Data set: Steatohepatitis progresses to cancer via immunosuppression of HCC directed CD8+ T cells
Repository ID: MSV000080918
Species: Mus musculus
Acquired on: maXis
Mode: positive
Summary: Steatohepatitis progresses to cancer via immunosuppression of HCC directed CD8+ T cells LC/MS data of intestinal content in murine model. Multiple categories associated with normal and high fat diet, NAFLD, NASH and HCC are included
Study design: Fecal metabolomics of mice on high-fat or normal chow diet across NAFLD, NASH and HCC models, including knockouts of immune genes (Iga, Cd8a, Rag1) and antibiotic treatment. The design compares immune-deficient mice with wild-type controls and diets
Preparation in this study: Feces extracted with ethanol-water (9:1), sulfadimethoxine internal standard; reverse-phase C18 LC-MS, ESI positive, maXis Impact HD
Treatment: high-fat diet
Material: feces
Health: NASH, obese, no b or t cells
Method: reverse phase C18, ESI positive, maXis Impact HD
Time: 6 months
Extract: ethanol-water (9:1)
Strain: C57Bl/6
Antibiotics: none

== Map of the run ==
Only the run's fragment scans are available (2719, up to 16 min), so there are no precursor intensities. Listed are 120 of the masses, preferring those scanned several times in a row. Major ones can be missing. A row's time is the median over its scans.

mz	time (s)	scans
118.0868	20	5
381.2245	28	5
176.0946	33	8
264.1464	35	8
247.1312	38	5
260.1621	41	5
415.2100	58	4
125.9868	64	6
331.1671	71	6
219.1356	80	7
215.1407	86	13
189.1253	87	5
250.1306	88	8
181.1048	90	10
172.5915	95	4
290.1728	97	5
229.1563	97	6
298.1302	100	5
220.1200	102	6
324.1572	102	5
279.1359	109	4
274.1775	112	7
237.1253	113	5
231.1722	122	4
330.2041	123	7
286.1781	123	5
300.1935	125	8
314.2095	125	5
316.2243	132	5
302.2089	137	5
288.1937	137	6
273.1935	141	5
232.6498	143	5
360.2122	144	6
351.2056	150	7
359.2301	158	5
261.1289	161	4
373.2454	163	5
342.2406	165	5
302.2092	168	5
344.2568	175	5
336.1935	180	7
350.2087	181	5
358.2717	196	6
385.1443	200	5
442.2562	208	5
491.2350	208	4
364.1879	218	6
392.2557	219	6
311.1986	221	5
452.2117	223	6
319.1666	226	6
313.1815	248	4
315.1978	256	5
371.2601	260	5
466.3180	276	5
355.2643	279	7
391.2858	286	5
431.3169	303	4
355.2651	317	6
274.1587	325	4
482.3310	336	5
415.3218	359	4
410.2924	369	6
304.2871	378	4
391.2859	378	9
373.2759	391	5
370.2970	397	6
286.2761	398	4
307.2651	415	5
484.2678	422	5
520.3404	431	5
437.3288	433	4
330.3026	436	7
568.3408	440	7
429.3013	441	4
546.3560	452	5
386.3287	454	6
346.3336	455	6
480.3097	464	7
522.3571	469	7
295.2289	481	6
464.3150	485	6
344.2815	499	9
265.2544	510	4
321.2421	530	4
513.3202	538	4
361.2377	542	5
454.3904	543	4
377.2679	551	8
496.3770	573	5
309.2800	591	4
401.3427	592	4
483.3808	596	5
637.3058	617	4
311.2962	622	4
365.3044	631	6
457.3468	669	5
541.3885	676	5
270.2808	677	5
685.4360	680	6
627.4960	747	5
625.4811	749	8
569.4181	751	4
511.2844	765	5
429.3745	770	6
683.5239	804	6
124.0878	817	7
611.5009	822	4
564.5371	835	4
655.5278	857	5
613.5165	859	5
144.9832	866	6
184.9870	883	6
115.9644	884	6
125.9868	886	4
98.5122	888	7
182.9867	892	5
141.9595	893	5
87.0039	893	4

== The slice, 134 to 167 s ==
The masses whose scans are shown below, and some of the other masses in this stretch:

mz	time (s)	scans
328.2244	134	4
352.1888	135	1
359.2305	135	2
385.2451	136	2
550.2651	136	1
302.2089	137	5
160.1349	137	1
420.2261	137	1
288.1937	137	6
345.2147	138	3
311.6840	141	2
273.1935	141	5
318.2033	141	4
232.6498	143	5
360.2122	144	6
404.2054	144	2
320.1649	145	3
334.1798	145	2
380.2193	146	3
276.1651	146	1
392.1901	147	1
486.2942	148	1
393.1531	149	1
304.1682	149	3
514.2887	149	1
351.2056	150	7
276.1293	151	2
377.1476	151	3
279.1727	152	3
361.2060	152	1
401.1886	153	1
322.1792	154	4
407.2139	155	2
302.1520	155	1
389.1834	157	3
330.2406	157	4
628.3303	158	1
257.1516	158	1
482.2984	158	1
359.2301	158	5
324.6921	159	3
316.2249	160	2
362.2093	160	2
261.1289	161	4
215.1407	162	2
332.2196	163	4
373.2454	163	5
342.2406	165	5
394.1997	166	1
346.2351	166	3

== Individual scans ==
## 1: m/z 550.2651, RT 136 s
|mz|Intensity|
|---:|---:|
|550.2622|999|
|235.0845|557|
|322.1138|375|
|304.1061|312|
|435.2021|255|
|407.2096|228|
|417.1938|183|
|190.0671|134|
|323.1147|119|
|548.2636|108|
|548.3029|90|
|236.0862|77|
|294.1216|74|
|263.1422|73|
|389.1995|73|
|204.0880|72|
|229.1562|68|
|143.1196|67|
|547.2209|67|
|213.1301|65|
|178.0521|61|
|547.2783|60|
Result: Likely formula C24H35N7O8 ([M+H]+, ion C24H36N7O8+). A better scan would help confirm this. Confidence 0.80.

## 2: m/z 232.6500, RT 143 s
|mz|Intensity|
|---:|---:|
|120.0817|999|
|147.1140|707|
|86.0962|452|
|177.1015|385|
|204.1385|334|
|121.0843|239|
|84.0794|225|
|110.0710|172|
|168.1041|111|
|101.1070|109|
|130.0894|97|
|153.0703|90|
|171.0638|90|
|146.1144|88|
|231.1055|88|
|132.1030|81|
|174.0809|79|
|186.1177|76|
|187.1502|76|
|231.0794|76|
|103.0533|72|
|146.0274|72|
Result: Unknown.

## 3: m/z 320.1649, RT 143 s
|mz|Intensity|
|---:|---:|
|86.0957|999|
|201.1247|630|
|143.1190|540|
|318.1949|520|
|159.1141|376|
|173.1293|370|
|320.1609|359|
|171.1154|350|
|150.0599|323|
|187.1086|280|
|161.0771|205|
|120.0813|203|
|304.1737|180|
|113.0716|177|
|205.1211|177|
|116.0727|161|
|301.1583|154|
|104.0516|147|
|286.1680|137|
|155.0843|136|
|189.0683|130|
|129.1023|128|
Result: Likely formula C16H21N3O4 ([M+H]+, ion C16H22N3O4+). A better scan would help confirm this. Confidence 0.76.
Candidates for C16H21N3O4 [M+H]+, with the chance of each:
- Gly-Phe-Pro, NCC(=O)NC(Cc1ccccc1)C(=O)N1CCCC1C(=O)O 0.07
- Gly-Pro-Phe, NCC(=O)N1CCCC1C(=O)NC(Cc1ccccc1)C(=O)O 0.07
- not listed 0.86

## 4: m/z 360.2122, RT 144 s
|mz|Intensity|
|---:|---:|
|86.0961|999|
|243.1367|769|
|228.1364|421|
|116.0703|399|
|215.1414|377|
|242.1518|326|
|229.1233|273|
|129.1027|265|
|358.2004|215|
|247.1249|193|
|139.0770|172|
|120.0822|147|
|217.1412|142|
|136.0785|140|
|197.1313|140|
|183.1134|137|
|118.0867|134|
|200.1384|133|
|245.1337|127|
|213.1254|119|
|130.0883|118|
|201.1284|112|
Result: Small ions: 118.0867 C5H12NO2+, 116.0703 C5H10NO2+, 86.0961 C5H12N+. Often a marker: 86.0961 (leucine or isoleucine immonium); isomers are possible. Tentative formulas, best first: C16H30N3O6+, score 0.12.

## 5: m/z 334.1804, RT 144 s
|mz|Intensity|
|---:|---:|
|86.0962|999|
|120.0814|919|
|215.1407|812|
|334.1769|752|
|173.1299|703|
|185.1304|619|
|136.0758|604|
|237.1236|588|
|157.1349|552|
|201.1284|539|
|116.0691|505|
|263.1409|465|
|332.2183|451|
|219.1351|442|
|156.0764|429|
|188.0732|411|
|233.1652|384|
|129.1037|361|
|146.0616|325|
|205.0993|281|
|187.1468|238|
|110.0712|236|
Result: Tentative composition C17H24N3O4+. A better scan would help confirm this. Confidence 0.66.
Candidates for C17H23N3O4 [M+H]+, with the chance of each:
- Ala-Pro-Phe, CC(N)C(=O)N1CCCC1C(=O)NC(Cc1ccccc1)C(=O)O 0.08
- Pro-Ala-Phe, CC(NC(=O)C1CCCN1)C(=O)NC(Cc1ccccc1)C(=O)O 0.04
- Ala-Phe-Pro, CC(N)C(=O)NC(Cc1ccccc1)C(=O)N1CCCC1C(=O)O 0.04
- not listed 0.84

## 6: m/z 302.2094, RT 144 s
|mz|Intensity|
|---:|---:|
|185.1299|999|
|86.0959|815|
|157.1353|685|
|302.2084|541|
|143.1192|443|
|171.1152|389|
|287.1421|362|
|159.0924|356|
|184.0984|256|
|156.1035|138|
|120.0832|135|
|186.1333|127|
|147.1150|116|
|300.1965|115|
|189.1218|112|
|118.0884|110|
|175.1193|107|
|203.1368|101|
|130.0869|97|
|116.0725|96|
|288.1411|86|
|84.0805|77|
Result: Likely formula C14H27N3O4 ([M+H]+, ion C14H28N3O4+). Confidence 0.89.
Candidates for C14H27N3O4 [M+H]+, with the chance of each:
- Ala-Ile-Val, CCC(C)C(NC(=O)C(C)N)C(=O)NC(C(=O)O)C(C)C 0.06
- Ala-Leu-Val, CC(C)CC(NC(=O)C(C)N)C(=O)NC(C(=O)O)C(C)C 0.04
- not listed 0.90

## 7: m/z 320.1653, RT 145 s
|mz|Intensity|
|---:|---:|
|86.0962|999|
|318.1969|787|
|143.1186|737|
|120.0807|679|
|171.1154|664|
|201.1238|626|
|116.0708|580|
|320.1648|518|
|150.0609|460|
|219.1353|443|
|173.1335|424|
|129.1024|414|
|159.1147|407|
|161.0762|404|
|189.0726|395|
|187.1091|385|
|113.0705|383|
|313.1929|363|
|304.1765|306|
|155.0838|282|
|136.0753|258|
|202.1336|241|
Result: Small ions: 116.0708 C5H10NO2+, 86.0962 C5H12N+. Often a marker: 86.0962 (leucine or isoleucine immonium); isomers are possible.

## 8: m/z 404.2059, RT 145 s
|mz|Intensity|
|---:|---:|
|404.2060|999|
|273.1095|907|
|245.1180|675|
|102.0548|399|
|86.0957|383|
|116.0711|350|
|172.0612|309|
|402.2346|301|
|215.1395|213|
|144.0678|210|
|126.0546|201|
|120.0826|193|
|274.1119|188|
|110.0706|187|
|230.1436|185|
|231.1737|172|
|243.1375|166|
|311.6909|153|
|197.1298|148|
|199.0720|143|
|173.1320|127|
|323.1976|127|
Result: Small ions: 116.0711 C5H10NO2+, 102.0548 C4H8NO2+, 86.0957 C5H12N+. Often a marker: 86.0957 (leucine or isoleucine immonium); isomers are possible.

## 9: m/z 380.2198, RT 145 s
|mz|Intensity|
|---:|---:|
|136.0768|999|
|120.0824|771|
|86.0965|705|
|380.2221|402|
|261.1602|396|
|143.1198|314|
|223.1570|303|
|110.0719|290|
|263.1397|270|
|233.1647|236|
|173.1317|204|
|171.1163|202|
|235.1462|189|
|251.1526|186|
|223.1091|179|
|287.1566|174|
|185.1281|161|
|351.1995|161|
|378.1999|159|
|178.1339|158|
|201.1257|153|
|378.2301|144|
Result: Tentative composition C19H30N3O5+. A better scan would help confirm this. Confidence 0.84.
Candidates for C19H29N3O5 [M+H]+, with the chance of each:
- Leu-Phe-Thr, CC(C)CC(N)C(=O)NC(Cc1ccccc1)C(=O)NC(C(=O)O)C(C)O 0.10
- Ile-Phe-Thr, CCC(C)C(N)C(=O)NC(Cc1ccccc1)C(=O)NC(C(=O)O)C(C)O 0.05
- Phe-Ile-Thr, CCC(C)C(NC(=O)C(N)Cc1ccccc1)C(=O)NC(C(=O)O)C(C)O 0.05
- Leu-Thr-Phe, CC(C)CC(N)C(=O)NC(C(=O)NC(Cc1ccccc1)C(=O)O)C(C)O 0.03
- not listed 0.77

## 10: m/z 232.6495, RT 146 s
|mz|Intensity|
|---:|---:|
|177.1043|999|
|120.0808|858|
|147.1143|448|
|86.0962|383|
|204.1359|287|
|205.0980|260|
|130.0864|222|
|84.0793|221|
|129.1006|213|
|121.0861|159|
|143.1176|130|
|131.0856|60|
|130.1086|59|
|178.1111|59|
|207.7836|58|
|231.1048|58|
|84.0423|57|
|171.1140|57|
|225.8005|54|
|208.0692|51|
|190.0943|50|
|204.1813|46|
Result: Unknown.

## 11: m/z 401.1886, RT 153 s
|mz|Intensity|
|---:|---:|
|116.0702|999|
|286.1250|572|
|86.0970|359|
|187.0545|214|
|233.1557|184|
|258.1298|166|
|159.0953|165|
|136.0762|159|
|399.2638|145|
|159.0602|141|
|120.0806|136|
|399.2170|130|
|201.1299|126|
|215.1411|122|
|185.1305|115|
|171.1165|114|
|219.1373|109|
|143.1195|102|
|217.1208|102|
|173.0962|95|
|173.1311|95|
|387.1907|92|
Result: Small ions: 116.0702 C5H10NO2+, 86.0970 C5H12N+. Often a marker: 86.0970 (leucine or isoleucine immonium); isomers are possible.

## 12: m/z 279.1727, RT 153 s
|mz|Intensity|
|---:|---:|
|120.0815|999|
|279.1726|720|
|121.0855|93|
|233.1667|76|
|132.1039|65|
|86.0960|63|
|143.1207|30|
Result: Level 2: H-Phe-Leu-OH | C15H22N2O3 | [M+H]+ | CC(C)CC(NC(=O)C(N)Cc1ccccc1)C(=O)O Could also be Phenylalanylisoleucine (CCC(C)C(NC(=O)C(N)Cc1ccccc1)C(=O)O). (Carboxylic acids and derivatives)

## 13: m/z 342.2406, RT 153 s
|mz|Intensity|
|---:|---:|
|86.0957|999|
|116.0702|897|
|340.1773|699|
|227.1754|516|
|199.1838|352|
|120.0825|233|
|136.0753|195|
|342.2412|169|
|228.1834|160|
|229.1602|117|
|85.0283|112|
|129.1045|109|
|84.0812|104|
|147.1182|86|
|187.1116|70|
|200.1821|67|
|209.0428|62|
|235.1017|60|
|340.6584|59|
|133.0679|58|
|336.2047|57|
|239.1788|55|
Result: Likely formula C17H31N3O4 ([M+H]+, ion C17H32N3O4+). Confidence 0.96.

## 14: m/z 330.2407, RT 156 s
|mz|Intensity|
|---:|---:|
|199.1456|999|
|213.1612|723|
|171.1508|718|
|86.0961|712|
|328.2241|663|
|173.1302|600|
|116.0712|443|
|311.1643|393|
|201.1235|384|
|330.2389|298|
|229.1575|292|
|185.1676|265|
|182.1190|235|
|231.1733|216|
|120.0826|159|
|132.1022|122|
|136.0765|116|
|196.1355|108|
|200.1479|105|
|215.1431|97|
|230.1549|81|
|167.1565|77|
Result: Likely formula C16H31N3O4 ([M+H]+, ion C16H32N3O4+). Confidence 0.98.

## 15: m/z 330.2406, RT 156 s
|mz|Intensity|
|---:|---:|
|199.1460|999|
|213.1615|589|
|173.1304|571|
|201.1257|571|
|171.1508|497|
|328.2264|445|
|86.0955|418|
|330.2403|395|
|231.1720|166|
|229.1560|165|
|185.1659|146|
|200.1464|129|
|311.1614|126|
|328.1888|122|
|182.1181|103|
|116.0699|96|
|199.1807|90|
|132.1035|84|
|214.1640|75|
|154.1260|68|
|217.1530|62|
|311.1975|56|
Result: Likely formula C16H31N3O4 ([M+H]+, ion C16H32N3O4+). Confidence 0.99.

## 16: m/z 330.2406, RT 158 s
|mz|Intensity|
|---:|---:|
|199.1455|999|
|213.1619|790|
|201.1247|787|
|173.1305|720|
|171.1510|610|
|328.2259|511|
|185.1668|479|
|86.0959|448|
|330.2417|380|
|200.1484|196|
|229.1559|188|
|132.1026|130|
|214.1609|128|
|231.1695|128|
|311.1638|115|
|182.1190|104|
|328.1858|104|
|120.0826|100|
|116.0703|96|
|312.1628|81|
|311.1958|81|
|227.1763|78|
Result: Likely formula C16H31N3O4 ([M+H]+, ion C16H32N3O4+). Confidence 0.99.

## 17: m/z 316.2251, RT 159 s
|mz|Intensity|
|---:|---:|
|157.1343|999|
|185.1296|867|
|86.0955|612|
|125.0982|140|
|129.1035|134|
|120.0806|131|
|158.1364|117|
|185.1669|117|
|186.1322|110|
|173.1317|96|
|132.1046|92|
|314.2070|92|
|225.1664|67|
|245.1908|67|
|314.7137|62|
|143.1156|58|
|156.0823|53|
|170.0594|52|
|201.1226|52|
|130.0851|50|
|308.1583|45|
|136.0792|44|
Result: Likely formula C15H29N3O4 ([M+H]+, ion C15H30N3O4+). Confidence 0.95.

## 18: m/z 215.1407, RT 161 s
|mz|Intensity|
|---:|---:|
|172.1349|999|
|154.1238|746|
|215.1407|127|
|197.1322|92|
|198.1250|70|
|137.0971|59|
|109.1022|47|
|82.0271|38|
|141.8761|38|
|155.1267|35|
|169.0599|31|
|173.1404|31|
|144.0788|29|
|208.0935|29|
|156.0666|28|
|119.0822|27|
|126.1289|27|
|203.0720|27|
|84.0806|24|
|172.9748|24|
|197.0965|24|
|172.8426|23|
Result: Likely formula C10H18N2O3 ([M+H]+, ion C10H19N2O3+). Confidence 0.97.
Candidates for C10H18N2O3 [M+H]+, with the chance of each:
- Dethiobiotin, CC1NC(=O)NC1CCCCCC(=O)O 0.38
- 2-[1-[(carbamoylamino)methyl]cyclohexyl]acetic acid, NC(=O)NCC1(CC(=O)O)CCCCC1 0.16
- not listed 0.46

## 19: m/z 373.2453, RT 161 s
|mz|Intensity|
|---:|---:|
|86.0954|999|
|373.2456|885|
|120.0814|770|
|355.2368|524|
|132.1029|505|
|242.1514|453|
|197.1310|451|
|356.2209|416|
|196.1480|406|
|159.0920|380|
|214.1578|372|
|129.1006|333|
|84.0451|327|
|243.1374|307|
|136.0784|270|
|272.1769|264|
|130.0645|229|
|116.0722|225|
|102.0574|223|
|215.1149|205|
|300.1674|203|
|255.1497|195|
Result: Likely formula C17H32N4O5 ([M+H]+, ion C17H33N4O5+). Confidence 0.92.
Candidates for C17H32N4O5 [M+H]+, with the chance of each:
- Gln-Leu-Leu, CC(C)CC(NC(=O)C(CC(C)C)NC(=O)C(N)CCC(N)=O)C(=O)O 0.06
- Gln-Ile-Leu, CCC(C)C(NC(=O)C(N)CCC(N)=O)C(=O)NC(CC(C)C)C(=O)O 0.04
- Gln-Leu-Ile, CCC(C)C(NC(=O)C(CC(C)C)NC(=O)C(N)CCC(N)=O)C(=O)O 0.03
- not listed 0.87

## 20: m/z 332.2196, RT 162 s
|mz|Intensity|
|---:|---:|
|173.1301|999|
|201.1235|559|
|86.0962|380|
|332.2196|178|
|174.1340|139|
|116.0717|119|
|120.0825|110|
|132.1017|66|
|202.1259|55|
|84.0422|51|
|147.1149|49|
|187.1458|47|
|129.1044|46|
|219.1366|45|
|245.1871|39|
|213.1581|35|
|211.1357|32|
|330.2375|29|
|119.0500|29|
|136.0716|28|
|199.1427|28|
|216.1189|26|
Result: Likely formula C15H29N3O5 ([M+H]+, ion C15H30N3O5+). Confidence 0.97. Class: Carboxylic acids and derivatives.
Candidates for C15H29N3O5 [M+H]+, with the chance of each:
- Ser-Leu-Leu, CC(C)CC(NC(=O)C(CC(C)C)NC(=O)C(N)CO)C(=O)O 0.23
- Ser-Leu-Ile, CCC(C)C(NC(=O)C(CC(C)C)NC(=O)C(N)CO)C(=O)O 0.09
- Ser-Ile-Leu, CCC(C)C(NC(=O)C(N)CO)C(=O)NC(CC(C)C)C(=O)O 0.07
- Ser-Ile-Ile, CCC(C)C(NC(=O)C(NC(=O)C(N)CO)C(C)CC)C(=O)O 0.05
- not listed 0.56

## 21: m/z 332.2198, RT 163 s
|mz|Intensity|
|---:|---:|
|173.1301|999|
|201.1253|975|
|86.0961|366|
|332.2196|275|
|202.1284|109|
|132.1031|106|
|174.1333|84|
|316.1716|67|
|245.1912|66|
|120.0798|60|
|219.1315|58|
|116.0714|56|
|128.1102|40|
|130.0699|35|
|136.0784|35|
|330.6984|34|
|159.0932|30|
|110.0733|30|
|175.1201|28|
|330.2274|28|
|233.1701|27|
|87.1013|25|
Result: Likely formula C15H29N3O5 ([M+H]+, ion C15H30N3O5+). Confidence 0.98. Class: Carboxylic acids and derivatives.
Candidates for C15H29N3O5 [M+H]+, with the chance of each:
- Ser-Leu-Leu, CC(C)CC(NC(=O)C(CC(C)C)NC(=O)C(N)CO)C(=O)O 0.23
- Ser-Leu-Ile, CCC(C)C(NC(=O)C(CC(C)C)NC(=O)C(N)CO)C(=O)O 0.09
- Ser-Ile-Leu, CCC(C)C(NC(=O)C(N)CO)C(=O)NC(CC(C)C)C(=O)O 0.07
- Ser-Ile-Ile, CCC(C)C(NC(=O)C(NC(=O)C(N)CO)C(C)CC)C(=O)O 0.05
- not listed 0.56

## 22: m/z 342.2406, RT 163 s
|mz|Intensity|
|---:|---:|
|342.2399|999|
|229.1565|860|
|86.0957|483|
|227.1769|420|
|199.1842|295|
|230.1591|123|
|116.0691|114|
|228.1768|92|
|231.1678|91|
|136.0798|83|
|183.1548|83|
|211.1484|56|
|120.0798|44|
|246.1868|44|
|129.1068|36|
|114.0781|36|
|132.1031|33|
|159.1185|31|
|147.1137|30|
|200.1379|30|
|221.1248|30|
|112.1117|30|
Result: diprotin A, CCC(C)C(N)C(=O)N1CCCC1C(=O)NC(C(=O)O)C(C)CC or a close isomer (C17H31N3O4, [M+H]+). Confidence 0.91. Class: Carboxylic acids and derivatives.
Candidates for C17H31N3O4 [M+H]+, with the chance of each:
- diprotin A, CCC(C)C(N)C(=O)N1CCCC1C(=O)NC(C(=O)O)C(C)CC 0.32
- Leu-Pro-Ile, CCC(C)C(NC(=O)C1CCCN1C(=O)C(N)CC(C)C)C(=O)O 0.06
- Ile-Pro-Leu, CCC(C)C(N)C(=O)N1CCCC1C(=O)NC(CC(C)C)C(=O)O 0.04
- Leu-Pro-Leu, CC(C)CC(N)C(=O)N1CCCC1C(=O)NC(CC(C)C)C(=O)O 0.03
- not listed 0.55

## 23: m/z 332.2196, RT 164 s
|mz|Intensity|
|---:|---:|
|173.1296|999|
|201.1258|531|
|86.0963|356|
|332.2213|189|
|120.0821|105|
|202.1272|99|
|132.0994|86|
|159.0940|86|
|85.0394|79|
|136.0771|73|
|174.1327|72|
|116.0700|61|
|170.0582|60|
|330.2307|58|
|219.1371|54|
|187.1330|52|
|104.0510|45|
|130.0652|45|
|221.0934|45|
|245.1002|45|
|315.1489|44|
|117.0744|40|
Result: Likely formula C15H29N3O5 ([M+H]+, ion C15H30N3O5+). Confidence 0.95. Class: Carboxylic acids and derivatives.
Candidates for C15H29N3O5 [M+H]+, with the chance of each:
- Ser-Leu-Leu, CC(C)CC(NC(=O)C(CC(C)C)NC(=O)C(N)CO)C(=O)O 0.23
- Ser-Leu-Ile, CCC(C)C(NC(=O)C(CC(C)C)NC(=O)C(N)CO)C(=O)O 0.09
- Ser-Ile-Leu, CCC(C)C(NC(=O)C(N)CO)C(=O)NC(CC(C)C)C(=O)O 0.07
- Ser-Ile-Ile, CCC(C)C(NC(=O)C(NC(=O)C(N)CO)C(C)CC)C(=O)O 0.05
- not listed 0.56

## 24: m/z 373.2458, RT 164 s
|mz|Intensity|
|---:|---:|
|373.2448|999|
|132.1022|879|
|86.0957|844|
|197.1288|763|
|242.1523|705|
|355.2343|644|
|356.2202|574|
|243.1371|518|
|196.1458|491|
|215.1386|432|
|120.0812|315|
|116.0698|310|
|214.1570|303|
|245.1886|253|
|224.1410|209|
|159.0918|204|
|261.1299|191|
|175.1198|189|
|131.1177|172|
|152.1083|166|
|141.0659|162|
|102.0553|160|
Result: Likely formula C17H32N4O5 ([M+H]+, ion C17H33N4O5+). Confidence 0.96.

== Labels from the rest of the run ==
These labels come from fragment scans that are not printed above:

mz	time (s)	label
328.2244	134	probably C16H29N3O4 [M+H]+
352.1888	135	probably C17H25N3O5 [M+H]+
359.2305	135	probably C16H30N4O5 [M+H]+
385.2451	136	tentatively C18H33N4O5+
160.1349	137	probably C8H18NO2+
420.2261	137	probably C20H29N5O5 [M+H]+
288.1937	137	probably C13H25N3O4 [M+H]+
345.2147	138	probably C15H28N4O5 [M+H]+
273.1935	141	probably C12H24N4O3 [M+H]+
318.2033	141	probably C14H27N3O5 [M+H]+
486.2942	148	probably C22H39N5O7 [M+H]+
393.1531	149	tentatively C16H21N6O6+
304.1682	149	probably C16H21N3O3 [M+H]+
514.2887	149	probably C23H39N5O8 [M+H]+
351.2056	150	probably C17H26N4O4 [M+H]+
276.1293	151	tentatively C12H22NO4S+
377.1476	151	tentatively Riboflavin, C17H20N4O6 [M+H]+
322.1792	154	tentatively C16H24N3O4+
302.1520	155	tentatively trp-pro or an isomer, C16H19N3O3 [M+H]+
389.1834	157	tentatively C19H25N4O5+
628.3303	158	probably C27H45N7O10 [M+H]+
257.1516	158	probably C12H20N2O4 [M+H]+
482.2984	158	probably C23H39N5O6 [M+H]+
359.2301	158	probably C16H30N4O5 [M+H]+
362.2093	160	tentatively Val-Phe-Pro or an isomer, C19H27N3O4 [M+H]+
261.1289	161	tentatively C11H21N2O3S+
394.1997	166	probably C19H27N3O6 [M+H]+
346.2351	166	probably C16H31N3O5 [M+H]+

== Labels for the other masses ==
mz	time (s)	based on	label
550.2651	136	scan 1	probably C24H35N7O8 [M+H]+
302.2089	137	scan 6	probably C14H27N3O4 [M+H]+
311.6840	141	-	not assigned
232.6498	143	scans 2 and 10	not assigned
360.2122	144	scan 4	not assigned
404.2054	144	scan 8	not assigned
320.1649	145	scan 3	probably C16H21N3O4 [M+H]+
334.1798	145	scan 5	tentatively C17H24N3O4+
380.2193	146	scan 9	tentatively C19H30N3O5+
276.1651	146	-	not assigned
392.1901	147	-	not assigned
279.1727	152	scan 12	putatively H-Phe-Leu-OH or an isomer, C15H22N2O3 [M+H]+
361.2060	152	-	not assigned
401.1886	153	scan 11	not assigned
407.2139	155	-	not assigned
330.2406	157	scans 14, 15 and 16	probably C16H31N3O4 [M+H]+
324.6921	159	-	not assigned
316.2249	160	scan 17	probably C15H29N3O4 [M+H]+
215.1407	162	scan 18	probably C10H18N2O3 [M+H]+
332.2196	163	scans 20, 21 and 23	probably C15H29N3O5 [M+H]+
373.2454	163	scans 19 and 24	probably C17H32N4O5 [M+H]+
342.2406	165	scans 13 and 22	diprotin A or an isomer, C17H31N3O4 [M+H]+